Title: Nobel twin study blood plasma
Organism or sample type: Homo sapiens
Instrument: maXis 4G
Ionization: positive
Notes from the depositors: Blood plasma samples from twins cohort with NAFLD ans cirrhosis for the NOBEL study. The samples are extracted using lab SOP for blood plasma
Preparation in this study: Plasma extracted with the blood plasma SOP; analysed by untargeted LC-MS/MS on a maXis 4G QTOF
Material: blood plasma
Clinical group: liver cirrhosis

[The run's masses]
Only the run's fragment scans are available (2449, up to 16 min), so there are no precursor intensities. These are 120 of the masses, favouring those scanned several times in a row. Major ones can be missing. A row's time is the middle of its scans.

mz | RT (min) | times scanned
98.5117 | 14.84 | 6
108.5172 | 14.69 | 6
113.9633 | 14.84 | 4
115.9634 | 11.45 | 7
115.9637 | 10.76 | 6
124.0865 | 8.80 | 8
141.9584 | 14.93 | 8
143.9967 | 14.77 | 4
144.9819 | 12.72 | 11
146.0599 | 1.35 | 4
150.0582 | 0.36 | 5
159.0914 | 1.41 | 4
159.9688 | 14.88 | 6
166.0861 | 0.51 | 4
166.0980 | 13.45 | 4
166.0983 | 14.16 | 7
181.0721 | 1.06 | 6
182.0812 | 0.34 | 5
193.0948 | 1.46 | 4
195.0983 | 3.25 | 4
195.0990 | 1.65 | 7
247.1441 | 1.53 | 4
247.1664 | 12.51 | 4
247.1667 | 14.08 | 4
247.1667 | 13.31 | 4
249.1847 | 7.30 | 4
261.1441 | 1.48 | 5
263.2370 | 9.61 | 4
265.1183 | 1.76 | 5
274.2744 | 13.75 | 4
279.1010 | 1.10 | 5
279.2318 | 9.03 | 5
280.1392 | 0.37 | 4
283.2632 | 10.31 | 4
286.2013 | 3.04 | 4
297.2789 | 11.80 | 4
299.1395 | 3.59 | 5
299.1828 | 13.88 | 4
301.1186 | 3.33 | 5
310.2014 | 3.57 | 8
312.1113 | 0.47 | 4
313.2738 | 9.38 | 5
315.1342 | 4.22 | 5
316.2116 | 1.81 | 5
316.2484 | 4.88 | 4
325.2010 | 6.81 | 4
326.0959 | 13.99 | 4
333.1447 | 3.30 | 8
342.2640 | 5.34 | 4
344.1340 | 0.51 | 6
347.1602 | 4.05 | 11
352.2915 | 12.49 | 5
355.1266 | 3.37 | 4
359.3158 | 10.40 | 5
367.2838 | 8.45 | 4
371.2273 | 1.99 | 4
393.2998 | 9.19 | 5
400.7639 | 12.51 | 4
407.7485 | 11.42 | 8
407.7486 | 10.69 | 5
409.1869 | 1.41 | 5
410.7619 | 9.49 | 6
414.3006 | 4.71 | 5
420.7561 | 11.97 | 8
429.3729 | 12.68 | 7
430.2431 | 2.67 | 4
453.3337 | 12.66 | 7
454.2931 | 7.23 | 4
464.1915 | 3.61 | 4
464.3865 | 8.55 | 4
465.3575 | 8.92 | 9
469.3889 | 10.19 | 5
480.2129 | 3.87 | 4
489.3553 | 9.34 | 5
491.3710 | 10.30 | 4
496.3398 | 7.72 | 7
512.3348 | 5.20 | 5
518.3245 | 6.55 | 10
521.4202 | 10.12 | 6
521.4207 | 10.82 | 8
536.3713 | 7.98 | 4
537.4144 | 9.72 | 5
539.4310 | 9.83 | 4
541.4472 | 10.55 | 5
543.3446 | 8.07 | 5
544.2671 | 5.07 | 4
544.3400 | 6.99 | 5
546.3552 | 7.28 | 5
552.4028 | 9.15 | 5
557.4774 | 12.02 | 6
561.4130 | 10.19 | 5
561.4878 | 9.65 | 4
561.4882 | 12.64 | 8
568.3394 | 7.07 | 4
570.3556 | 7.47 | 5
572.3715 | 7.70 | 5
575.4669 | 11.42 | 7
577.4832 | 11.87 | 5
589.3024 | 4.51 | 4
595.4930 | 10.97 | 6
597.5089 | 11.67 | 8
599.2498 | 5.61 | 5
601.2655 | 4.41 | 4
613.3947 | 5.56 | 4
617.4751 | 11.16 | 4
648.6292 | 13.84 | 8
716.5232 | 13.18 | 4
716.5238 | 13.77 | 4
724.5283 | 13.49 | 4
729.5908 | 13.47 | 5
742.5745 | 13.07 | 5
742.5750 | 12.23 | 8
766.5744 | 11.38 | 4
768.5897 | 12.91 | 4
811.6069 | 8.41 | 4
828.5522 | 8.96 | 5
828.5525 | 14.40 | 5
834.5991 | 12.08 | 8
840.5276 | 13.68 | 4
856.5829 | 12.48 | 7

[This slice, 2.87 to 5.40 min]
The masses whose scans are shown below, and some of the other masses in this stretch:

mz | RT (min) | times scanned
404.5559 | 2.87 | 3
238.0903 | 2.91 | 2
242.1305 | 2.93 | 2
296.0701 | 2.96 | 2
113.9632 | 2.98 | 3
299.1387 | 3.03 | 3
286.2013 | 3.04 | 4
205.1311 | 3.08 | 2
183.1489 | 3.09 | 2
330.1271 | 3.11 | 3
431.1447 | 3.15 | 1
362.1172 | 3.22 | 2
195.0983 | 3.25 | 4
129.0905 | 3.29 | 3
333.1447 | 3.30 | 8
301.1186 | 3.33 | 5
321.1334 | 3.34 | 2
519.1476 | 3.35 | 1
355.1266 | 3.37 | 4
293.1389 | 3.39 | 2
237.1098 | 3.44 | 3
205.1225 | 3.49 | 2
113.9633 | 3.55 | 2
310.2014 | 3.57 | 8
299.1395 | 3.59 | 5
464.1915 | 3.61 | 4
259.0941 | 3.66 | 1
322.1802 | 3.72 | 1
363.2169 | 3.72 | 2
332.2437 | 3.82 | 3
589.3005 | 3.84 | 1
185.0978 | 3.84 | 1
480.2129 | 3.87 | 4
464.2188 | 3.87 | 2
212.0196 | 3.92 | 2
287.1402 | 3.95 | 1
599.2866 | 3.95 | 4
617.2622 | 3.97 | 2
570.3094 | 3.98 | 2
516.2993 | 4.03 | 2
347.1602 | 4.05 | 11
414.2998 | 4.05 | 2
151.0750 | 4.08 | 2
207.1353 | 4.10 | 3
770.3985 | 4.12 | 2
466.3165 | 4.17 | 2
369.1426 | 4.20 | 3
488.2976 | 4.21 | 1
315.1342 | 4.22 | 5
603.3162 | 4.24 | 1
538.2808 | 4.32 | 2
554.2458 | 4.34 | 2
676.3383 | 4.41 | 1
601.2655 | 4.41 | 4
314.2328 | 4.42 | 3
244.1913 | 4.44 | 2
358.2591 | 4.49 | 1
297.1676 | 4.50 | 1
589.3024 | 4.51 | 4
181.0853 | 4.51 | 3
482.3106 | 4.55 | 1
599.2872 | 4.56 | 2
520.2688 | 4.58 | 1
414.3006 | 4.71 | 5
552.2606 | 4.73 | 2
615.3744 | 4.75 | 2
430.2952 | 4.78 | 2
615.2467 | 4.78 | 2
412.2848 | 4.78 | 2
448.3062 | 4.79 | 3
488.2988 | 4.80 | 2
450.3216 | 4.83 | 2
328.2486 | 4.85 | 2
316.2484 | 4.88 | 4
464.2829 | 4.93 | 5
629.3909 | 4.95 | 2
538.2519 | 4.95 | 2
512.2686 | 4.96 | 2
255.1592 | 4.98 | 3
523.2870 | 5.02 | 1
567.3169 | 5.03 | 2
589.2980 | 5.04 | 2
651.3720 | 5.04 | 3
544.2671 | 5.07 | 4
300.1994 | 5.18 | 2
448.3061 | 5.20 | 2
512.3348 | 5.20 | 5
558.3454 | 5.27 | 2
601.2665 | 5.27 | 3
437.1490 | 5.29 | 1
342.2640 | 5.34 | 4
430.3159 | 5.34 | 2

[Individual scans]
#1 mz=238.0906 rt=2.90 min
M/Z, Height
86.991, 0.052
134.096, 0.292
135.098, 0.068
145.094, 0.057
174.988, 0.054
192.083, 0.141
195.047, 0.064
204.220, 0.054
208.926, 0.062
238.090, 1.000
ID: Ion formula C12H16NO2S+; adduct and structure open. A better scan would help confirm this.

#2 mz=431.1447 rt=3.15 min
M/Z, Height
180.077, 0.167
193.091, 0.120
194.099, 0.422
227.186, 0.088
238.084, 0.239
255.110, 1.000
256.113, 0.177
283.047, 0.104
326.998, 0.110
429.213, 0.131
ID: Likely NC(=O)N1c2ccccc2CC(OC2OC(C(=O)O)C(O)C(O)C2O)c2ccccc21 or a close isomer (C21H22N2O8, [M+H]+). Estimated probability 0.70. Likely class: Benzazepines. A better scan would help confirm this.
Annotated peaks:
  m/z 180.077 C10H12O3+•
  m/z 238.084 C12H14O5+•
  m/z 255.110 C12H17NO5+•
  m/z 283.047 C15H9NO5+•

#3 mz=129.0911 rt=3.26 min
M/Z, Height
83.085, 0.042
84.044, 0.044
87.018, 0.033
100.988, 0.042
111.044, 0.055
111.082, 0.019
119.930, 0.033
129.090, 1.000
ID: Likely formula C7H12O2 ([M+H]+, ion C7H13O2+).

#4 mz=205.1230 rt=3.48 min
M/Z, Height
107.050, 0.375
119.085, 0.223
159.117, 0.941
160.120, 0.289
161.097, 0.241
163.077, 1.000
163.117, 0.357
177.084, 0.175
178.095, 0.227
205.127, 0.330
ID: Ion formula probably C13H17O2+. A better scan would help confirm this.

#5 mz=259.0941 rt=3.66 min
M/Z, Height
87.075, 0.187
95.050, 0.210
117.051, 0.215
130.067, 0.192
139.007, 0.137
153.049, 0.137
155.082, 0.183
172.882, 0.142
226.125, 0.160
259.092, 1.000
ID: Ion formula probably C13H16NaO4+. Another ion of the same compound would help confirm this.

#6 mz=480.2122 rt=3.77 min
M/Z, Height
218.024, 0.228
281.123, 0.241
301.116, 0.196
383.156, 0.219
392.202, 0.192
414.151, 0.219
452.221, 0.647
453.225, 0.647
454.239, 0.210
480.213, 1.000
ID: Unassigned.

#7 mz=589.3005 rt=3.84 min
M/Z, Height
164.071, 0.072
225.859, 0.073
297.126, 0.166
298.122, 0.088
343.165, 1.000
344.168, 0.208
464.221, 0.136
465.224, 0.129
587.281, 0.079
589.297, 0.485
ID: Tentatively C=CC1=C(C)C(CC2=NC(=Cc3[nH]c(CC4NC(=O)C(C)=C4CC)c(C)c3CCC(=O)O)C(CCC(=O)O)=C2C)NC1=O (C33H40N4O6, [M+H]+). Estimated probability 0.50. Likely class: Tetrapyrroles and derivatives. A better scan would help confirm this.
Structure candidates for C33H40N4O6 [M+H]+, most likely first:
  0.50 C=CC1=C(C)C(CC2=NC(=Cc3[nH]c(CC4NC(=O)C(C)=C4CC)c(C)c3CCC(=O)O)C(CCC(=O)O)=C2C)NC1=O
  0.50 not listed
Annotated peaks:
  m/z 164.071 C9H10NO2+
  m/z 297.126 C22H17O+
  m/z 298.122 C21H16NO+
  m/z 343.165 C19H23N2O4+
  m/z 464.221 C31H30NO3+
  m/z 465.224 C26H31N3O5+•
  m/z 589.297 C33H41N4O6+ precursor

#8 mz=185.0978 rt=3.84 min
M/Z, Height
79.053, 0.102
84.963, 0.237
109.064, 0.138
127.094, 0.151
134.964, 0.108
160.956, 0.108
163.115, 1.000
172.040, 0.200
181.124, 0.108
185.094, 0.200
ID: Low-mass fragments fit 109.064 C7H9O+.

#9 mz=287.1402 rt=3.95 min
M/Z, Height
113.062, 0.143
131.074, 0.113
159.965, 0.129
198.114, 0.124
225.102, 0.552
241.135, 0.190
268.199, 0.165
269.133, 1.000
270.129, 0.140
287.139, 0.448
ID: Ion formula probably C16H19N2O3+. A better scan would help confirm this.

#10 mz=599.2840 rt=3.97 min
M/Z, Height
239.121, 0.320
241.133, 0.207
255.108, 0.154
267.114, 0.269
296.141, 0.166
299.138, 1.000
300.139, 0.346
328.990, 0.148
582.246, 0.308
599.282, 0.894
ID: Ion formula probably C34H39N4O6+. A better scan would help confirm this. Estimated probability 0.65.
Structure candidates for C34H38N4O6 [M+H]+, most likely first:
  0.04 C=CC1=C(C)C(=O)NC1=Cc1[nH]c(C(C)c2[nH]c(C=C3NC(=O)C(C)=C3C=C)c(C)c2CCC(=O)O)c(CCC(=O)O)c1C
  0.03 CN1CCC23c4c5ccc(O)c4OC2C(=NN=C2CCC4(O)C6Cc7ccc(O)c8c7C4(CCN6C)C2O8)CCC3(O)C1C5
  0.03 C=CC1=C(C)C(=O)NC1=Cc1[nH]c(Cc2[nH]c(C=C3NC(=O)C(C)=C3C=C)c(C)c2CCC(=O)OC)c(CCC(=O)O)c1C
  0.03 C=CC1=C(C)C(=Cc2[nH]c(Cc3[nH]c(C=C4NC(=O)C(C)=C4C=C)c(C)c3CCC(=O)OC)c(CCC(=O)O)c2C)NC1=O
  0.03 C=CC1=C(C)C(=Cc2[nH]c(Cc3[nH]c(C=C4NC(=O)C(C)=C4C=C)c(C)c3CCC(=O)O)c(CCC(=O)OC)c2C)NC1=O
  0.84 not listed
Annotated peaks:
  m/z 241.133 C15H17N2O+
  m/z 255.108 C10H15N4O4+
  m/z 296.141 C19H20O3+•
  m/z 299.138 C17H19N2O3+
  m/z 599.282 C34H39N4O6+ precursor

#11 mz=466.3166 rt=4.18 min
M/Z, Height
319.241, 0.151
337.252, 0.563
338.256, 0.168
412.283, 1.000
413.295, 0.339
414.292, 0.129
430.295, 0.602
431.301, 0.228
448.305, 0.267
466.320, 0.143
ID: Tentative: glycocholic acid (C26H43NO6, [M+H]+), CC(CCC(=O)NCC(=O)O)C1CCC2C3C(O)CC4CC(O)CCC4(C)C3CC(O)C12C, or a close isomer. Compound class: Steroids and steroid derivatives.
Annotated peaks:
  m/z 319.241 C24H31+
  m/z 337.252 C24H33O+
  m/z 412.283 C26H38NO3+ (3 H2O lost)
  m/z 430.295 C26H40NO4+ (2 H2O lost)
  m/z 448.305 C26H42NO5+ (H2O lost)
  m/z 466.320 C26H44NO6+ precursor

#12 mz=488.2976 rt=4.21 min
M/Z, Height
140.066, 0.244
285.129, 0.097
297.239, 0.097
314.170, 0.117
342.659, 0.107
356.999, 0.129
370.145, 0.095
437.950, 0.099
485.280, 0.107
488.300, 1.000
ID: Appears at about the same time as scan 11, and together they fit one molecule, C26H43NO6, as [M+H]+ there and [M+Na]+ here. From this scan alone: No annotation.

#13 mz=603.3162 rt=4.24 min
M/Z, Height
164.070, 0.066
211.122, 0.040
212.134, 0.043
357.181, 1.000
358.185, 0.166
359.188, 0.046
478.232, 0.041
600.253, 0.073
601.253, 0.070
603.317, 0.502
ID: Ion formula probably C34H43N4O6+. A better scan would help confirm this.

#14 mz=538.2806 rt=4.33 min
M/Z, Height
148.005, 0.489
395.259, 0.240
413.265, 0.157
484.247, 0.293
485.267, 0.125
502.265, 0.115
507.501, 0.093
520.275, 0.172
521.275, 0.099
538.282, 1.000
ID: Ion formula C26H45NNaO7S+; adduct and structure open.

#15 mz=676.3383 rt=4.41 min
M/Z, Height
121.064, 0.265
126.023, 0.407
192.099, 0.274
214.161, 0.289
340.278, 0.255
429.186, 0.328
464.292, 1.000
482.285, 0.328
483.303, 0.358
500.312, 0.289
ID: Ion formula probably C32H54NO12S+. A better scan would help confirm this. Estimated probability 0.77.
Structure candidates for C32H53NO12S [M+H]+, most likely first:
  0.14 CC(CCC(=O)NCCS(=O)(=O)O)C1CCC2C3CCC4CC(OC5OC(C(=O)O)C(O)C(O)C5O)CCC4(C)C3CC(O)C12C
  0.06 CC(CCC(=O)NCCS(=O)(=O)O)C1CCC2C3CC(O)C4CC(OC5OC(C(=O)O)C(O)C(O)C5O)CCC4(C)C3CCC12C
  0.03 CC(CCC(=O)NCCS(=O)(=O)O)C1CCC2C3C(O)CC4CC(OC5OC(C(=O)O)C(O)C(O)C5O)CCC4(C)C3CCC12C (in silico)
  0.77 not listed
Annotated peaks:
  m/z 121.064 C8H9O+
  m/z 126.023 C2H8NO3S+
  m/z 214.161 C12H24NS+
  m/z 464.292 C30H40O4+•
  m/z 482.285 C26H42O8+•
  m/z 500.312 C30H44O6+•

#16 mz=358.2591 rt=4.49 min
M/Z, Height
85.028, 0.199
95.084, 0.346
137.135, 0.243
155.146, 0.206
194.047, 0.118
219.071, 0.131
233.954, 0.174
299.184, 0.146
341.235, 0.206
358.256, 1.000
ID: Ion formula probably C19H36NO5+. A better scan would help confirm this. Much of the strong signal is not assigned to this ion.

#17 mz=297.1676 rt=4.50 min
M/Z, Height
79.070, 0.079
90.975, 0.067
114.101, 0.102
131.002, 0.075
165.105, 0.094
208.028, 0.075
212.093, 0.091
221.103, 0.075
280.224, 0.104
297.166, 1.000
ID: Ion formula C14H26NaO5+; adduct and structure open. Another ion of the same compound would help confirm this.

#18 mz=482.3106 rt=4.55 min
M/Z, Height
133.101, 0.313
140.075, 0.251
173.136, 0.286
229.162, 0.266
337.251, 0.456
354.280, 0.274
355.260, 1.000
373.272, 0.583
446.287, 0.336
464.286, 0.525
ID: Low-mass fragments fit 133.101 C10H13+.

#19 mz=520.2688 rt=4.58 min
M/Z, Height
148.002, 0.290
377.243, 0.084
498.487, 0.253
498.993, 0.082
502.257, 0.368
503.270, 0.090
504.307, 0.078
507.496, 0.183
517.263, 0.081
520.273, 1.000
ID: Precursor loses H2O to 502.257.

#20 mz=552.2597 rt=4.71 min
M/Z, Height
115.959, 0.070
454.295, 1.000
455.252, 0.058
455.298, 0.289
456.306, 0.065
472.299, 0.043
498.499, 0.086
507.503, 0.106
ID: Likely formula C26H43NO8S ([M+Na]+, ion C26H43NNaO8S+).

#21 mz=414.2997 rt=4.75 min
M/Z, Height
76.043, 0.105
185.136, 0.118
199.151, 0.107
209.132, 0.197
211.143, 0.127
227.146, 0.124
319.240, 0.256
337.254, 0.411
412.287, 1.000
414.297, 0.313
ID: Ion formula C26H40NO3+; adduct and structure open. Possibly formed in the source.

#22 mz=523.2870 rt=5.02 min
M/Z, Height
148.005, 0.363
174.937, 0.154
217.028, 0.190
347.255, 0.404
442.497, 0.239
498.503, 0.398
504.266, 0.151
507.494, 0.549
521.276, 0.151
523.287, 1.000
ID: Ion formula probably C26H44NaO9+. A better scan would help confirm this. Much of the strong signal is not assigned to this ion.

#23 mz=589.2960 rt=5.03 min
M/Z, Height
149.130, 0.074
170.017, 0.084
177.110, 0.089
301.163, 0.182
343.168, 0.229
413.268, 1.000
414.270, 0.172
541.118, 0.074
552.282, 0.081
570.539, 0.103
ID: Ion formula probably C30H46NaO10+. Another ion of the same compound would help confirm this. Estimated probability 0.71.
Annotated peaks:
  m/z 413.268 C26H37O4+

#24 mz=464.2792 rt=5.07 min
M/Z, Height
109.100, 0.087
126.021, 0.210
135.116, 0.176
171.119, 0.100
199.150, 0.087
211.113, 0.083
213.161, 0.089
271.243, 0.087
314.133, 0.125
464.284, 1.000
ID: Unknown.

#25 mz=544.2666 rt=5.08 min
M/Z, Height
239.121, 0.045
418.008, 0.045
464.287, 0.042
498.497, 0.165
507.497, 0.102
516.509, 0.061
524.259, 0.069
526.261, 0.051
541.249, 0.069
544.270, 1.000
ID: Precursor loses HF to 524.259.

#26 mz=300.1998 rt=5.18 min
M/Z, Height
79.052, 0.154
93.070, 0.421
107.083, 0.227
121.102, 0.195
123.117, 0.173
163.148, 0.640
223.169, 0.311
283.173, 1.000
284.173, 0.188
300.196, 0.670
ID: Precursor loses NH3 to 283.173. Low-mass fragments fit 163.148 C12H19+, 123.117 C9H15+.

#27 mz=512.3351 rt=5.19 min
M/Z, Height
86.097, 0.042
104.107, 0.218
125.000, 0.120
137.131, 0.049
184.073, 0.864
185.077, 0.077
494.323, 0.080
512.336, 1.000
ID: A weak lead: LPC 16:0;O, C24H50NO8P, [M+H]+. Estimated probability 0.79.
Annotated peaks:
  m/z 86.097 C5H12N+
  m/z 104.107 C5H14NO+
  m/z 125.000 C2H6O4P+
  m/z 137.131 C10H17+
  m/z 184.073 C5H15NO4P+
  m/z 494.323 C24H49NO7P+ (H2O lost)
  m/z 512.336 C24H51NO8P+ precursor

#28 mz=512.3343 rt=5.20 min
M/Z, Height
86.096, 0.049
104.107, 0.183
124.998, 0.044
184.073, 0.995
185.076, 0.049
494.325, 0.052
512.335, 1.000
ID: A weak lead: LPC 16:0;O, C24H50NO8P, [M+H]+. A better scan would help confirm this. Estimated probability 0.78.
Annotated peaks:
  m/z 86.096 C5H12N+
  m/z 104.107 C5H14NO+
  m/z 184.073 C5H15NO4P+
  m/z 512.335 C24H51NO8P+ precursor

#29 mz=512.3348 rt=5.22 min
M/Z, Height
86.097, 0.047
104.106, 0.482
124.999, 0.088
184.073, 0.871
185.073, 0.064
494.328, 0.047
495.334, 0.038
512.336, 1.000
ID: A weak lead: LPC 16:0;O, C24H50NO8P, [M+H]+. Estimated probability 0.95.
Annotated peaks:
  m/z 86.097 C5H12N+
  m/z 104.106 C5H14NO+
  m/z 124.999 C2H6O4P+
  m/z 184.073 C5H15NO4P+
  m/z 512.336 C24H51NO8P+ precursor

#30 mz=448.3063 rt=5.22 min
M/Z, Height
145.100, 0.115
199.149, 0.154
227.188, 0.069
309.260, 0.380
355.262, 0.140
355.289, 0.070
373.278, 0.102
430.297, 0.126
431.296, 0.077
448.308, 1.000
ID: Low-mass fragments fit 145.100 C11H13+.

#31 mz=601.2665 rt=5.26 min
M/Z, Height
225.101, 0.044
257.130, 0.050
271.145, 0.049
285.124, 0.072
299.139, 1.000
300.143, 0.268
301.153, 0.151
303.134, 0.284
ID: Ion formula C33H37N4O7+; adduct and structure open.

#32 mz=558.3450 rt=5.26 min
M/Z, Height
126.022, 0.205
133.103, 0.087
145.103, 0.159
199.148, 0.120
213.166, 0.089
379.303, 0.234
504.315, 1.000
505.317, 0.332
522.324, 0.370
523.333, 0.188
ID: Ion formula C29H52NO7S+; adduct and structure open.

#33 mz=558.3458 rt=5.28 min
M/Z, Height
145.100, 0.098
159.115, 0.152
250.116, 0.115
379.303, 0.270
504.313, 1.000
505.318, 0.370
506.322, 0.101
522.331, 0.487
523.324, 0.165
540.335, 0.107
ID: Tentatively CC(CCCC(C)C1CCC2C3C(O)CC4CC(O)CCC4(C)C3CC(O)C12C)C(=O)NCCS(=O)(=O)O or a related isomer (C29H51NO7S, [M+H]+). Estimated probability 0.51. Likely class: Steroids and steroid derivatives.
Structure candidates for C29H51NO7S [M+H]+, most likely first:
  0.41 CC(CCCC(C)C1CCC2C3C(O)CC4CC(O)CCC4(C)C3CC(O)C12C)C(=O)NCCS(=O)(=O)O
  0.06 CC(CCCC(C)C1CCC2C3C(O)CC4CC(O)CC(O)C4(C)C3CCC12C)C(=O)NCCS(=O)(=O)O
  0.53 not listed
Annotated peaks:
  m/z 145.100 C11H13+
  m/z 379.303 C20H43O6+
  m/z 504.313 C29H46NO4S+ (3 H2O lost)
  m/z 540.335 C29H50NO6S+ (H2O lost)

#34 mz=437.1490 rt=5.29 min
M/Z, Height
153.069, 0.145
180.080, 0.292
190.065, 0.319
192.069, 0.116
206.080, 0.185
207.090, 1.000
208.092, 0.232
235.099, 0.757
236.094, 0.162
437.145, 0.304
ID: Tentatively Losartan carboxylic acid, CCCCc1nc(Cl)c(C(=O)O)n1Cc1ccc(-c2ccccc2-c2nn[nH]n2)cc1 (C22H21ClN6O2, [M+H]+). Estimated probability 0.65. Likely class: Benzene and substituted derivatives.
Structure candidates for C22H21ClN6O2 [M+H]+, most likely first:
  0.65 Losartan carboxylic acid, CCCCc1nc(Cl)c(C(=O)O)n1Cc1ccc(-c2ccccc2-c2nn[nH]n2)cc1
  0.35 not listed
Annotated peaks:
  m/z 153.069 C12H9+
  m/z 180.080 C13H10N+
  m/z 190.065 C14H8N+
  m/z 192.069 C12H13Cl+•
  m/z 206.080 C6H13ClN5O+
  m/z 235.099 C13H16ClN2+
  m/z 236.094 C12H15ClN3+
  m/z 437.145 C22H22ClN6O2+ precursor

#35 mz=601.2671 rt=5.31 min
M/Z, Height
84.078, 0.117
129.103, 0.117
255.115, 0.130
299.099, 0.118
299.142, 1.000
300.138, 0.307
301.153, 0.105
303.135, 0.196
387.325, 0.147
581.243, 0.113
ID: Ion formula probably C33H37N4O7+. A better scan would help confirm this. Estimated probability 0.78.
Annotated peaks:
  m/z 255.115 C20H15+
  m/z 299.099 C13H17NO7+•
  m/z 299.142 C22H19O+
  m/z 300.138 C21H18NO+
  m/z 303.135 C19H17N3O+•

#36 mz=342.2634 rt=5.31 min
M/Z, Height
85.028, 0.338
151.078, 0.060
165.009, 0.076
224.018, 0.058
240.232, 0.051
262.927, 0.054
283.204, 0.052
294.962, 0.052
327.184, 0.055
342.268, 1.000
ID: Low-mass fragments fit 85.028 C4H5O2+.

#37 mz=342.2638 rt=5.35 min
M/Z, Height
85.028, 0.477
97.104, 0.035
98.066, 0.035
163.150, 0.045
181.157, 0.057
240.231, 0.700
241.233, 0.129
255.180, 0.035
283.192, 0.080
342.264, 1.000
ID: Ion formula C19H36NO4+; adduct and structure open. A better scan would help confirm this. Estimated probability 0.97.
Annotated peaks:
  m/z 85.028 C4H5O2+
  m/z 240.231 C15H30NO+
  m/z 342.264 C19H36NO4+ precursor

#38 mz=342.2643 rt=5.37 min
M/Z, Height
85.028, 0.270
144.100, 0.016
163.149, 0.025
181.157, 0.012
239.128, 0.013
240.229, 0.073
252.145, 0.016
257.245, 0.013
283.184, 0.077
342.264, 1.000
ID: Ion formula C19H36NO4+; adduct and structure open. A better scan would help confirm this. Estimated probability 0.96.
Annotated peaks:
  m/z 85.028 C4H5O2+
  m/z 163.149 C12H19+
  m/z 342.264 C19H36NO4+ precursor

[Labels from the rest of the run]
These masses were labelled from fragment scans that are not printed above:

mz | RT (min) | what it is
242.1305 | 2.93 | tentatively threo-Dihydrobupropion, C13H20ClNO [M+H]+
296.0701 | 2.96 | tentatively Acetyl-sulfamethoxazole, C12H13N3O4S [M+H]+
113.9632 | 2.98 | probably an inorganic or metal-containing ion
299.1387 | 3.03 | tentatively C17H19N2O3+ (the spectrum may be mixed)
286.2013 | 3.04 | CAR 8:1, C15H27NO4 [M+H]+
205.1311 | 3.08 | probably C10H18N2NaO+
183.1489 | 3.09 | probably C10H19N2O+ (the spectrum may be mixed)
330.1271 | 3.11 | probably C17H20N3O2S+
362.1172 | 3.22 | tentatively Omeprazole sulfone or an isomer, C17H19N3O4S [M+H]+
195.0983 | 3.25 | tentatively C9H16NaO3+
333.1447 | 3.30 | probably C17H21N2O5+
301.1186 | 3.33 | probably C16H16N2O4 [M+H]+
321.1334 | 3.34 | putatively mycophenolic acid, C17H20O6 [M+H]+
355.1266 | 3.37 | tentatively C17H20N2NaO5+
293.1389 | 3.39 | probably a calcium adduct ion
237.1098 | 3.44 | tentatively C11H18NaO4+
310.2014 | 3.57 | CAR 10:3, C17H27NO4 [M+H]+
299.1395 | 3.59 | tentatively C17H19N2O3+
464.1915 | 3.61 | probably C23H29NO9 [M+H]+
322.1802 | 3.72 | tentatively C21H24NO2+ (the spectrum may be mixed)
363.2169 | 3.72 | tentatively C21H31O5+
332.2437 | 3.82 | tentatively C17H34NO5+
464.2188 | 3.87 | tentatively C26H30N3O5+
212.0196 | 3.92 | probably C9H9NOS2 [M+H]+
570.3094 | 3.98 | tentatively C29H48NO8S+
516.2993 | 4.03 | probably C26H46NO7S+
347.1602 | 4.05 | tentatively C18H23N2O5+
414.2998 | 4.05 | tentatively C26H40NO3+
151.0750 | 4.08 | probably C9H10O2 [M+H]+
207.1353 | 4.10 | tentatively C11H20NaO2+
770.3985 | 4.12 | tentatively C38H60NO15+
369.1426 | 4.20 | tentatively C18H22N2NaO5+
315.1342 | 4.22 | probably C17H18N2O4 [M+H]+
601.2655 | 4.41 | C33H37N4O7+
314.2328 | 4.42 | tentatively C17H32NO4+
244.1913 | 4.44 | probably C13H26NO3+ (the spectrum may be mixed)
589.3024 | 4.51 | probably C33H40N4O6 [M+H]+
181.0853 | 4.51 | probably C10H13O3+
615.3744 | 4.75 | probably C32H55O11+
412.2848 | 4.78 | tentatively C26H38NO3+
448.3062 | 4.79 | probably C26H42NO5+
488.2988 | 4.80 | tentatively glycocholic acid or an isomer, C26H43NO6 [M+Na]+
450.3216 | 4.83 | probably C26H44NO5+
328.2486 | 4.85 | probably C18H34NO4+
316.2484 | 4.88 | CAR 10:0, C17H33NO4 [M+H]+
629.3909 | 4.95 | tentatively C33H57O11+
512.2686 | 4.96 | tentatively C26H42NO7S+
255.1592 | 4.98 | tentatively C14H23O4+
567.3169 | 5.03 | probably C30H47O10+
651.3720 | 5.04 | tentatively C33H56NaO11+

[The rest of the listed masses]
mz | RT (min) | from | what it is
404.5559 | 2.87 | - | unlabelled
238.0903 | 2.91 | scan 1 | probably C12H16NO2S+
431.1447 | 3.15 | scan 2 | likely NC(=O)N1c2ccccc2CC(OC2OC(C(=O)O)C(O)C(O)C2O)c2ccccc21 or an isomer, C21H22N2O8 [M+H]+
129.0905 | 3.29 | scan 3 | probably C7H12O2 [M+H]+
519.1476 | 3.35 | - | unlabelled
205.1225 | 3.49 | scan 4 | tentatively C13H17O2+
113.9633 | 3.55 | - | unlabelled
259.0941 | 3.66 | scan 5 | tentatively C13H16NaO4+
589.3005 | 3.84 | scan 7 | tentatively C=CC1=C(C)C(CC2=NC(=Cc3[nH]c(CC4NC(=O)C(C)=C4CC)c(C)c3CCC(=O)O)C(CCC(=O)O)=C2C)NC1=O, C33H40N4O6 [M+H]+
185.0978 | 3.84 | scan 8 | unlabelled
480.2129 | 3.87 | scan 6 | unlabelled
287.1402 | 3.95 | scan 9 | tentatively C16H19N2O3+
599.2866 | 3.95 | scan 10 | tentatively C34H39N4O6+
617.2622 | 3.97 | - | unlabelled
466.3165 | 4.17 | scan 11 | tentatively glycocholic acid or an isomer, C26H43NO6 [M+H]+
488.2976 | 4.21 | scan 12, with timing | probably [M+Na]+ of the molecule that gives 466.3165 (tentatively glycocholic acid or an isomer)
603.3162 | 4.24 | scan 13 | tentatively C34H43N4O6+
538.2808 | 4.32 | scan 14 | probably C26H45NNaO7S+
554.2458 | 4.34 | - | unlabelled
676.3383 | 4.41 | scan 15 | tentatively C32H54NO12S+
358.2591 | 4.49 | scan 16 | tentatively C19H36NO5+ (the spectrum may be mixed)
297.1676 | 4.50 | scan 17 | probably C14H26NaO5+
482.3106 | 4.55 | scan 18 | unlabelled
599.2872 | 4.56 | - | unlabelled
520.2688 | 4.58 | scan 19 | unlabelled
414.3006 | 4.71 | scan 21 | probably C26H40NO3+
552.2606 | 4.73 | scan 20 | probably C26H43NO8S [M+Na]+
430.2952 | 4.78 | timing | probably [M+H-2H2O]+ of the molecule that gives 488.2988 (tentatively glycocholic acid or an isomer)
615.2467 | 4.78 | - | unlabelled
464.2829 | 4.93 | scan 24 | unlabelled
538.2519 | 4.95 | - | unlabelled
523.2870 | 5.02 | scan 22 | tentatively C26H44NaO9+ (the spectrum may be mixed)
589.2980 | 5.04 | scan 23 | tentatively C30H46NaO10+
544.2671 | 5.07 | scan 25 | unlabelled
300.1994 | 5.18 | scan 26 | unlabelled
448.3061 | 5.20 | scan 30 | unlabelled
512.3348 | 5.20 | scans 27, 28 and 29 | tentatively LPC 16:0;O, C24H50NO8P [M+H]+
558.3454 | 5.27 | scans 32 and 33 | tentatively CC(CCCC(C)C1CCC2C3C(O)CC4CC(O)CCC4(C)C3CC(O)C12C)C(=O)NCCS(=O)(=O)O or an isomer, C29H51NO7S [M+H]+
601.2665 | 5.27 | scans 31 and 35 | probably C33H37N4O7+
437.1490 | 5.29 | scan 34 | tentatively Losartan carboxylic acid, C22H21ClN6O2 [M+H]+
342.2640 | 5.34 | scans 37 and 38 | probably C19H36NO4+
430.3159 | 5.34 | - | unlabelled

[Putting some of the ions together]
- At 4.17 min, 2 masses probably come from one molecule, tentatively glycocholic acid or an isomer (C26H43NO6): 466.3165 [M+H]+ and 488.2976 [M+Na]+.
- At 4.80 min, 2 masses probably come from one molecule, tentatively glycocholic acid or an isomer (C26H43NO6): 488.2988 [M+Na]+ and 430.2952 [M+H-2H2O]+.